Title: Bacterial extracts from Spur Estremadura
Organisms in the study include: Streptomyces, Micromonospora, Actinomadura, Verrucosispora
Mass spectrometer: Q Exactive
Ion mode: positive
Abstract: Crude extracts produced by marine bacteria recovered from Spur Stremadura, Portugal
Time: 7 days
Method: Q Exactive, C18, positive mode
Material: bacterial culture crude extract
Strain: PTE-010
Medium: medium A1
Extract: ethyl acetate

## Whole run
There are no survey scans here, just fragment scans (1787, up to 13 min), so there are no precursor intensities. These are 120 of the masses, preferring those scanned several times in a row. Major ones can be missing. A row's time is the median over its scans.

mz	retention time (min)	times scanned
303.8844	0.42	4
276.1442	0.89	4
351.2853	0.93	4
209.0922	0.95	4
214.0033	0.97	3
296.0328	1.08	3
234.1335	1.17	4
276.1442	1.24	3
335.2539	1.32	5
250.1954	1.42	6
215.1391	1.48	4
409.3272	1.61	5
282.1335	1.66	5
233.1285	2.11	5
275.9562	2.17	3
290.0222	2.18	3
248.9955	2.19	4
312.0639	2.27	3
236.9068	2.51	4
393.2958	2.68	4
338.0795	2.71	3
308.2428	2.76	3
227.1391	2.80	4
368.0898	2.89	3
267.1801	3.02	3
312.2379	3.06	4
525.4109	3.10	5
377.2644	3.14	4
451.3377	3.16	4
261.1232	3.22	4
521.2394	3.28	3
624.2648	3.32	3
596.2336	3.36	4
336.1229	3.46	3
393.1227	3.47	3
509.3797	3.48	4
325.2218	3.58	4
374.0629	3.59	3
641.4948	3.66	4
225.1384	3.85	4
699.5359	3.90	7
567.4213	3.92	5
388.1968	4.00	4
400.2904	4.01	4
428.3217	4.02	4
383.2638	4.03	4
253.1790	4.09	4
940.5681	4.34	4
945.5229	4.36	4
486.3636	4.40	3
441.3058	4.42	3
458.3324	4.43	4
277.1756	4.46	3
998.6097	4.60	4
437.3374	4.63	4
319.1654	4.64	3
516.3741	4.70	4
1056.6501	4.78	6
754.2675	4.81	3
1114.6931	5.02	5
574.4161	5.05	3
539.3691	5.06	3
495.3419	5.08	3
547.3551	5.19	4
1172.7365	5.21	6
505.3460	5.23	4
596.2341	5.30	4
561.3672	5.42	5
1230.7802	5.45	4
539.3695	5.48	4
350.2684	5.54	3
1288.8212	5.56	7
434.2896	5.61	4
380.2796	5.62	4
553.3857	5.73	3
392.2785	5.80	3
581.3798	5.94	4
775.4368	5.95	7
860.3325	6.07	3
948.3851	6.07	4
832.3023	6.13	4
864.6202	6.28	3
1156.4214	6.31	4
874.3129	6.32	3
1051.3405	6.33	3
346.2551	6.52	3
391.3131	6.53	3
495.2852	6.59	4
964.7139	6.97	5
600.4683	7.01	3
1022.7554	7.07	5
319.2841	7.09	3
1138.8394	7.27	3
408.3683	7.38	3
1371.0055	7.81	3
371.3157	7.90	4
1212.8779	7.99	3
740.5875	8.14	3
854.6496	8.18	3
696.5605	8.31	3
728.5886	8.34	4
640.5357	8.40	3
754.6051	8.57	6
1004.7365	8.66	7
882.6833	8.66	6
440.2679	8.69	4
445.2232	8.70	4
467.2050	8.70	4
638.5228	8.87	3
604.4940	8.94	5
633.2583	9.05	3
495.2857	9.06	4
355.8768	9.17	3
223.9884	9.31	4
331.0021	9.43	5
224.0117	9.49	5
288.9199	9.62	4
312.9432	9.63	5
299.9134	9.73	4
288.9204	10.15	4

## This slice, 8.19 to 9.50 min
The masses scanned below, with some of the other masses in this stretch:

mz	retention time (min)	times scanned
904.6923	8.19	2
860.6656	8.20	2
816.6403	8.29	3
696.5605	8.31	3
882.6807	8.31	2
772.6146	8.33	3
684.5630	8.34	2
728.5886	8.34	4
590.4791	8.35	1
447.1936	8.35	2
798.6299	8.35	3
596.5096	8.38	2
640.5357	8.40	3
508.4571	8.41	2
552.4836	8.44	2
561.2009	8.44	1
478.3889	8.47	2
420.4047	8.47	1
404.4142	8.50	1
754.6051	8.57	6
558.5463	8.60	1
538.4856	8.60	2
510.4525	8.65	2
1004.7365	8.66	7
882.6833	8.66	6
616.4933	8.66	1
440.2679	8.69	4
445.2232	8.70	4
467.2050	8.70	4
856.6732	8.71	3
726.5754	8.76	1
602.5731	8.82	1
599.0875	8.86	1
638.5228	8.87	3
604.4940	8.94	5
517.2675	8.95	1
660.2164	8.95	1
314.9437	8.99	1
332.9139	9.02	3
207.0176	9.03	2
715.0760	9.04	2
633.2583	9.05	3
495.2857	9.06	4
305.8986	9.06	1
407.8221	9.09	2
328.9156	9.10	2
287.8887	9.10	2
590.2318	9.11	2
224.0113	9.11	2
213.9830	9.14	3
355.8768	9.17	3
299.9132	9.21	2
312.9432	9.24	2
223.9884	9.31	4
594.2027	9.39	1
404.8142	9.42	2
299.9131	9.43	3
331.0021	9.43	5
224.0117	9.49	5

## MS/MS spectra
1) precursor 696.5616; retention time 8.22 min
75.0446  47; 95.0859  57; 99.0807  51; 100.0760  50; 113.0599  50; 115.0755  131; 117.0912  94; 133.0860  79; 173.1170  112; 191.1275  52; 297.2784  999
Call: Fragments with one fitting formula: 95.0859 C7H11+. Tentative formulas, best first: C37H78NO10+ 0.39. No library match.

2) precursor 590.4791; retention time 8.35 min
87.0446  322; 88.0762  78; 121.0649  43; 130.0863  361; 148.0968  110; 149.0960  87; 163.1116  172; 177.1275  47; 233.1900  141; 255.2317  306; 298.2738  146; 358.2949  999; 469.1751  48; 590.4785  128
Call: Tentative formulas, best first: C36H64NO5+ 0.65. If C36H64NO5+: assigned product ions: 358.2949 C20H40NO4+, 255.2317 C16H31O2+, 87.0446 C4H7O2+. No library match.

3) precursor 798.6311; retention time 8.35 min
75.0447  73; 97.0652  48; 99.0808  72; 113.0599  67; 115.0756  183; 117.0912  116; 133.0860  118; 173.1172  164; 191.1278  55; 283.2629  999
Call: Ion formula probably C42H88NO12+. Another ion of the same compound would help confirm this.

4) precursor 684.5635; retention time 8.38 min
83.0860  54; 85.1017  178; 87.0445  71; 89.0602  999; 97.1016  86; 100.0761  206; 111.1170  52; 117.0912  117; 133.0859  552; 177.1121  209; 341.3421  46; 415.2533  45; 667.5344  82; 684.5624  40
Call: Fragment formulas: 667.5344 C36H75O10+, 117.0912 C6H13O2+, 97.1016 C7H13+, 85.1017 C6H13+. The ion is C36H78NO10+. Likely class: Organooxygen compounds.

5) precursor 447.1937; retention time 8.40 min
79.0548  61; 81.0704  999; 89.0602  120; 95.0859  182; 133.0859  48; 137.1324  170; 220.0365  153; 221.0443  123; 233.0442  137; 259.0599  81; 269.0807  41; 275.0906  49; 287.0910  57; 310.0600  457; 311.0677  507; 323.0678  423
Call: Fragments with one fitting formula: 137.1324 C10H17+, 95.0859 C7H11+, 89.0602 C4H9O2+, 81.0704 C6H9+, 79.0548 C6H7+. Tentative formulas, best first: C24H32O6P+ 0.26. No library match.

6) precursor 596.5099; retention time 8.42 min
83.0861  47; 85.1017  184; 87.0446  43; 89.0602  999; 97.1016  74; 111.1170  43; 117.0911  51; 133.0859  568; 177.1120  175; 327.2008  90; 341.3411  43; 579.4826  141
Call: Fragment formulas: 579.4826 C32H67O8+, 327.2008 C14H31O8+, 85.1017 C6H13+. Likely formula C32H66O8 ([M+NH4]+, ion C32H70NO8+). Likely class: Organooxygen compounds.
Chance of each structure for C32H66O8 [M+NH4]+: 0.51 CCCCCCCCCCCCCCCCCCOCCOCCOCCOCCOCCOCCOCCO; 0.49 other

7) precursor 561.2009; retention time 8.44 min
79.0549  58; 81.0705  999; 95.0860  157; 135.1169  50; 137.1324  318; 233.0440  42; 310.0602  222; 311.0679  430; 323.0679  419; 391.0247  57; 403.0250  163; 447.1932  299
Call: Fragments with one fitting formula: 137.1324 C10H17+, 95.0860 C7H11+, 81.0705 C6H9+, 79.0549 C6H7+. No confident formula. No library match.

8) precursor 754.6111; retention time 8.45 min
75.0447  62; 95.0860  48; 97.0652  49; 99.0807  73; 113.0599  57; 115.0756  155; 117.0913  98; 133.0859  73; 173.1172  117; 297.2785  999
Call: Fragments: 297.2785 C19H37O2+, 173.1172 C9H17O3+, 117.0913 C6H13O2+, 115.0756 C6H11O2+, 99.0807 C6H11O+, 75.0447 C3H7O2+. Likely formula C40H80O11 ([M+NH4]+, ion C40H84NO11+).

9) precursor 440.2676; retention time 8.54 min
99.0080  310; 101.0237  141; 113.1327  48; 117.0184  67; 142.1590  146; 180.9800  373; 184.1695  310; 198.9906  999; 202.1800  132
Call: Peaks explained: 198.9906 C4H7O7S+, 184.1695 C11H22NO+, 180.9800 C4H5O6S+, 99.0080 C4H3O3+. The ion is C20H42NO7S+. Likely class: Fatty Acyls.

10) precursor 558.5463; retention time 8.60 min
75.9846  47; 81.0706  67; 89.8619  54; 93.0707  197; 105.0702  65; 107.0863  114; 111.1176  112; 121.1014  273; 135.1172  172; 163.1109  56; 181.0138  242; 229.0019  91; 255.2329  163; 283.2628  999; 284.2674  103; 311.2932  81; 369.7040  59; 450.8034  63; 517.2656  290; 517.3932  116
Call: Tentative formulas, best first: C34H72NO4+ 0.59. If right, neutral C34H68O4, [M+NH4]+. If C34H72NO4+: fragments: 283.2628 C18H35O2+, 135.1172 C10H15+, 121.1014 C9H13+, 93.0707 C7H9+. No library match.

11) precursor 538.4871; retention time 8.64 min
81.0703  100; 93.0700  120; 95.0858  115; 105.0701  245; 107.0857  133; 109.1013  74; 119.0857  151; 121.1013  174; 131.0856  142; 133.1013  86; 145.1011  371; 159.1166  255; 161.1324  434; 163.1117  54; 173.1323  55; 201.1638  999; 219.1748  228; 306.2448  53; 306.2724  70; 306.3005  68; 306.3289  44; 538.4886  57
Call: Fragments with one fitting formula: 161.1324 C12H17+, 159.1166 C12H15+, 145.1011 C11H13+, 121.1013 C9H13+, 105.0701 C8H9+. No confident formula. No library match.

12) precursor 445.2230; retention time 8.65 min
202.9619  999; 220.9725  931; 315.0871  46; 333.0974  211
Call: Assigned product ions: 220.9725 C4H6NaO7S+, 202.9619 C4H4NaO6S+. [M+Na]+ of C20H38O7S, probably Docusate, CCCCC(CC)COC(=O)CC(C(=O)OCC(CC)CCCC)S(=O)(=O)O. Likely class: Fatty Acyls.
Chance of each structure for C20H38O7S [M+Na]+: 0.89 Docusate, CCCCC(CC)COC(=O)CC(C(=O)OCC(CC)CCCC)S(=O)(=O)O; 0.11 other

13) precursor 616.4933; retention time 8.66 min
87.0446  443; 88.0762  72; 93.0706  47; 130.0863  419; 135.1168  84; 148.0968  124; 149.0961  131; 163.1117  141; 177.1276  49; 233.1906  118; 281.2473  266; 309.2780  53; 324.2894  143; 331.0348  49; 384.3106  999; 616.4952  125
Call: Tentative formulas, best first: C38H66NO5+ 0.67. If C38H66NO5+: peaks explained: 384.3106 C22H42NO4+, 324.2894 C20H38NO2+, 281.2473 C18H33O2+, 87.0446 C4H7O2+. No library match.

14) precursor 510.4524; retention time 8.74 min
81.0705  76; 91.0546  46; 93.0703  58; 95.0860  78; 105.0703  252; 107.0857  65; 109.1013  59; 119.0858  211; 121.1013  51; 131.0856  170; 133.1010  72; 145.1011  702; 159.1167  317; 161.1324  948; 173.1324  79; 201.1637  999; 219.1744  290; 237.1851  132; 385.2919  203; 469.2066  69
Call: Likely formula C31H56O4 ([M+NH4]+, ion C31H60NO4+).

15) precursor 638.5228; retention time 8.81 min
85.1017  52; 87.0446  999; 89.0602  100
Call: Fragment formulas: 87.0446 C4H7O2+, 85.1017 C6H13+. Tentatively CCCCCCCCCCCCCCCCCCOCCOCCOCCOCCOCCOCCOCCOC(C)=O or a related isomer (C34H68O9, [M+NH4]+). Likely class: Carboxylic acids and derivatives.

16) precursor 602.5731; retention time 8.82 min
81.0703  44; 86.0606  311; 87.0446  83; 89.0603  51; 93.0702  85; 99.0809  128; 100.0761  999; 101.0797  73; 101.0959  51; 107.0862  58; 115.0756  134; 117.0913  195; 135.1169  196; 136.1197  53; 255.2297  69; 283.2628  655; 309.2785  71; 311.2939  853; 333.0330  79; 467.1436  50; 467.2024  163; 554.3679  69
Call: Tentative formulas, best first: C36H76NO5+ 0.72. If C36H76NO5+: assigned ions: 311.2939 C20H39O2+, 283.2628 C18H35O2+, 135.1169 C10H15+, 117.0913 C6H13O2+. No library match.

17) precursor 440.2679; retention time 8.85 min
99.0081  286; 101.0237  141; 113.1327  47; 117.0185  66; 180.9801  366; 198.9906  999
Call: This mass peaks at the same time as that of scan 12, and the two masses fit one molecule, C20H38O7S, as [M+Na]+ there and [M+NH4]+ here. Peaks explained: 198.9906 C4H7O7S+, 180.9801 C4H5O6S+, 99.0081 C4H3O3+. C20H38O7S, [M+NH4]+: Docusate or an isomer (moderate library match). CCCCC(CC)COC(=O)CC(C(=O)OCC(CC)CCCC)S(=O)(=O)O. Compound class: Lipids and lipid-like molecules > Fatty Acyls.

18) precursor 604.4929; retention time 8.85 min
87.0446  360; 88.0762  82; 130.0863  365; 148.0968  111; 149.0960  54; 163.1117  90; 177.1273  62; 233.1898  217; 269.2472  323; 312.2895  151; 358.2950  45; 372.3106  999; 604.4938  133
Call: Tentative formulas, best first: C37H66NO5+ 0.69. If C37H66NO5+: peaks explained: 372.3106 C21H42NO4+, 87.0446 C4H7O2+. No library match.

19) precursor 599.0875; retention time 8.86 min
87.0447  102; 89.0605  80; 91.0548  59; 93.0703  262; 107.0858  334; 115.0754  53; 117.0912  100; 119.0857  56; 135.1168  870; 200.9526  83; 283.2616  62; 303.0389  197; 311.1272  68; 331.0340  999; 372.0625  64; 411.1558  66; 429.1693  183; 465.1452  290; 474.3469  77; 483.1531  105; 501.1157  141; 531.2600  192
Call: Fragments with one fitting formula: 135.1168 C10H15+, 107.0858 C8H11+, 93.0703 C7H9+, 89.0605 C4H9O2+, 87.0447 C4H7O2+. No confident formula. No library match.

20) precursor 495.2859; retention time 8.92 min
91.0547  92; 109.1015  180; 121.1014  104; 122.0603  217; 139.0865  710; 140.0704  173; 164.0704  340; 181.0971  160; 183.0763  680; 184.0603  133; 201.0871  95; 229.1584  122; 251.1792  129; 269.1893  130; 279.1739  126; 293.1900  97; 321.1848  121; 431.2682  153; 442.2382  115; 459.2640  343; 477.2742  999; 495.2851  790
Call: Likely formula C29H38N2O5 ([M+H]+, ion C29H39N2O5+).

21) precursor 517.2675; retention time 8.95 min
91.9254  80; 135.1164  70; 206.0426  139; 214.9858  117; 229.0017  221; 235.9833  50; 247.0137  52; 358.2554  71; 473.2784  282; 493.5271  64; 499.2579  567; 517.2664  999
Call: Precursor loses H2O to 499.2579, CO2 to 473.2784. Likely formula C29H38N2O5 ([M+Na]+, ion C29H38N2NaO5+). Another ion of the same compound would help confirm this.

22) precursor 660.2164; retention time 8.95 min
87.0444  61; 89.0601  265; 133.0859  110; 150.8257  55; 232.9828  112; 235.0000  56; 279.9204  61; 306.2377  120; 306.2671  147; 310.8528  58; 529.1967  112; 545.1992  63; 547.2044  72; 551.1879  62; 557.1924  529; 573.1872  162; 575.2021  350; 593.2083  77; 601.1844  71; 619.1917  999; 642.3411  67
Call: Fragments with one fitting formula: 89.0601 C4H9O2+, 87.0444 C4H7O2+. Often a marker: 89.0601 (polyethylene glycol unit); isomers are possible. No confident formula. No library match.

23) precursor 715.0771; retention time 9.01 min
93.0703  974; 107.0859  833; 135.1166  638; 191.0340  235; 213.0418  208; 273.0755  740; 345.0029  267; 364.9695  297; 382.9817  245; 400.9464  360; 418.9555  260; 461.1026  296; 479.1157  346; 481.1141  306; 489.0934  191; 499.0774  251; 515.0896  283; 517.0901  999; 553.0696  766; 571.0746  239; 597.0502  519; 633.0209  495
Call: Fragments with one fitting formula: 135.1166 C10H15+, 107.0859 C8H11+, 93.0703 C7H9+. No confident formula. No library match.

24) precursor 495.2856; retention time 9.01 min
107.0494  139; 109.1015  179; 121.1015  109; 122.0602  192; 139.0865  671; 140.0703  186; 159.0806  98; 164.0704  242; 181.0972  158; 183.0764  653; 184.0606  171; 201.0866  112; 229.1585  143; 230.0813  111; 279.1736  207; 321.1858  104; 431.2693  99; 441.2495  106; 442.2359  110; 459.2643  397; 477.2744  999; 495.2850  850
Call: Fragment formulas: 477.2744 C29H37N2O4+, 459.2643 C29H35N2O3+, 279.1736 C20H23O+, 183.0764 C8H11N2O3+, 164.0704 C9H10NO2+, 139.0865 C7H11N2O+. Likely formula C29H38N2O5 ([M+H]+, ion C29H39N2O5+).
Chance of each structure for C29H38N2O5 [M+H]+: 0.11 CCC1C(C)CC2C3CC4=CCC(=O)c5c(O)[nH]c(c5O)CCCNC(=O)C=CCC4C3C3OC3C12; 0.89 other

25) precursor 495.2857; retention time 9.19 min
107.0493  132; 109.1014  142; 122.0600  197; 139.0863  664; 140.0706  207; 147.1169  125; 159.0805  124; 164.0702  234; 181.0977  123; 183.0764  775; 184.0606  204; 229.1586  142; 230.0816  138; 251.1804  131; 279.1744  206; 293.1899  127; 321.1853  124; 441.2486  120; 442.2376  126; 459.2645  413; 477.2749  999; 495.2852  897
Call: Fragments: 477.2749 C29H37N2O4+, 183.0764 C8H11N2O3+, 139.0863 C7H11N2O+. Likely formula C29H38N2O5 ([M+H]+, ion C29H39N2O5+).

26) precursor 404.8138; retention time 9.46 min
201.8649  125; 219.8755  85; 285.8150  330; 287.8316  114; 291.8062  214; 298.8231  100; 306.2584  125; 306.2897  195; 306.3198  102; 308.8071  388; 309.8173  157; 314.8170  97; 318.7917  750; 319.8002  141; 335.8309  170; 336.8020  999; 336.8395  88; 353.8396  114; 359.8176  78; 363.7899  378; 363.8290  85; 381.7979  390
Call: Likely inorganic or metal-containing ion.

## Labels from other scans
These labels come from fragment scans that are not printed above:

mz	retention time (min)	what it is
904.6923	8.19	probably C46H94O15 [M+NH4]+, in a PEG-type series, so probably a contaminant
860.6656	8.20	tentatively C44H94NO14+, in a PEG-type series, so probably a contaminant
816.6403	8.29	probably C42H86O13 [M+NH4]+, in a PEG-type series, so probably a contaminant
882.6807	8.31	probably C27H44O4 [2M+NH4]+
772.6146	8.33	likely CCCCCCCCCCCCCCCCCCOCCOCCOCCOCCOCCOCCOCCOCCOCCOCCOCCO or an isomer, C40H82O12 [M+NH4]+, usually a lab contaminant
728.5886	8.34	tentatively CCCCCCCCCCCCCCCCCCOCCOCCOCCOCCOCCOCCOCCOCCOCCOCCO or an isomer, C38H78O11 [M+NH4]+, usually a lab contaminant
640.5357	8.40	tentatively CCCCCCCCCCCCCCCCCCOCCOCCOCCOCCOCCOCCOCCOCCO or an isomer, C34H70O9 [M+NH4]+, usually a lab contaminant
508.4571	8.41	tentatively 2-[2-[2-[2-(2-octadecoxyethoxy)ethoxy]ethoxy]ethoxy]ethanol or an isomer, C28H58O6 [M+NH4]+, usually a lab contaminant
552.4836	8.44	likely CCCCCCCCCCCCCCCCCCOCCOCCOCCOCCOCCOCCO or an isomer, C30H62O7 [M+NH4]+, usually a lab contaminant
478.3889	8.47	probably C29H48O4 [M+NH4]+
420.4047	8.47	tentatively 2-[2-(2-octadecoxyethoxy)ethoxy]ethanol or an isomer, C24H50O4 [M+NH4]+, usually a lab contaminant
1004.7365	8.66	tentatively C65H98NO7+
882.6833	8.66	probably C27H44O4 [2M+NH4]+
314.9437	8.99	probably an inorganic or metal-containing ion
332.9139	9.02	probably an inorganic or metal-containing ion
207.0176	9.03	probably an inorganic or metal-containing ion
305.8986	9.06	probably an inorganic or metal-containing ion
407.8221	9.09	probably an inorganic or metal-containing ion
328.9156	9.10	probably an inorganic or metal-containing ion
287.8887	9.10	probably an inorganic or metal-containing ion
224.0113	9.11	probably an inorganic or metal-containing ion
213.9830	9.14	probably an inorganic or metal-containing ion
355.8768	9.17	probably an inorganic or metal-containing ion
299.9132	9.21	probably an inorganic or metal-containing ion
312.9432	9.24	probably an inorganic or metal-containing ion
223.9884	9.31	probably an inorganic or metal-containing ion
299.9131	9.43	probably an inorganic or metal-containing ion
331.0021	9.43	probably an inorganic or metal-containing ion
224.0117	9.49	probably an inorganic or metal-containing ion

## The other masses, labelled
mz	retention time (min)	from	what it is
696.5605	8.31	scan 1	unlabelled
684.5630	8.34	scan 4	C36H78NO10+, in a PEG-type series, so probably a contaminant
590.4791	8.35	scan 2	unlabelled
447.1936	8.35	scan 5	unlabelled
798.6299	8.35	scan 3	tentatively C42H88NO12+
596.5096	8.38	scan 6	probably C32H66O8 [M+NH4]+, in a PEG-type series, so probably a contaminant
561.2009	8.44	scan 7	unlabelled
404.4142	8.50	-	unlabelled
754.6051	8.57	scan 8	probably C40H80O11 [M+NH4]+
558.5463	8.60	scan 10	unlabelled
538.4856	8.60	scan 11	unlabelled
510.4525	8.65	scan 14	probably C31H56O4 [M+NH4]+
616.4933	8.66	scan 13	unlabelled
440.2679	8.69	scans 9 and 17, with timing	probably [M+NH4]+ of the molecule that gives 445.2232 (likely Docusate), usually a lab contaminant
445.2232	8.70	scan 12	likely Docusate, C20H38O7S [M+Na]+, usually a lab contaminant
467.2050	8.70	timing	probably [M+2Na-H]+ of the molecule that gives 445.2232 (likely Docusate), usually a lab contaminant
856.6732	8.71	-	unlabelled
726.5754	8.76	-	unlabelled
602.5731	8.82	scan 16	unlabelled
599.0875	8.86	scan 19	unlabelled
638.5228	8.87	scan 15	tentatively CCCCCCCCCCCCCCCCCCOCCOCCOCCOCCOCCOCCOCCOC(C)=O or an isomer, C34H68O9 [M+NH4]+, usually a lab contaminant
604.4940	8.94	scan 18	unlabelled
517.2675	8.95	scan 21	probably C29H38N2O5 [M+Na]+
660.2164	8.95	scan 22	unlabelled
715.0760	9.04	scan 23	unlabelled
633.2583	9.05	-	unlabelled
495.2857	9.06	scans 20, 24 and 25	probably C29H38N2O5 [M+H]+
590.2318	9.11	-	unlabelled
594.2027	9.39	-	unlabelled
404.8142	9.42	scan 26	probably an inorganic or metal-containing ion

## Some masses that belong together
- At 8.70 min, 3 masses probably come from one molecule, likely Docusate (C20H38O7S), usually a lab contaminant: 445.2232 [M+Na]+, 440.2679 [M+NH4]+ and 467.2050 [M+2Na-H]+.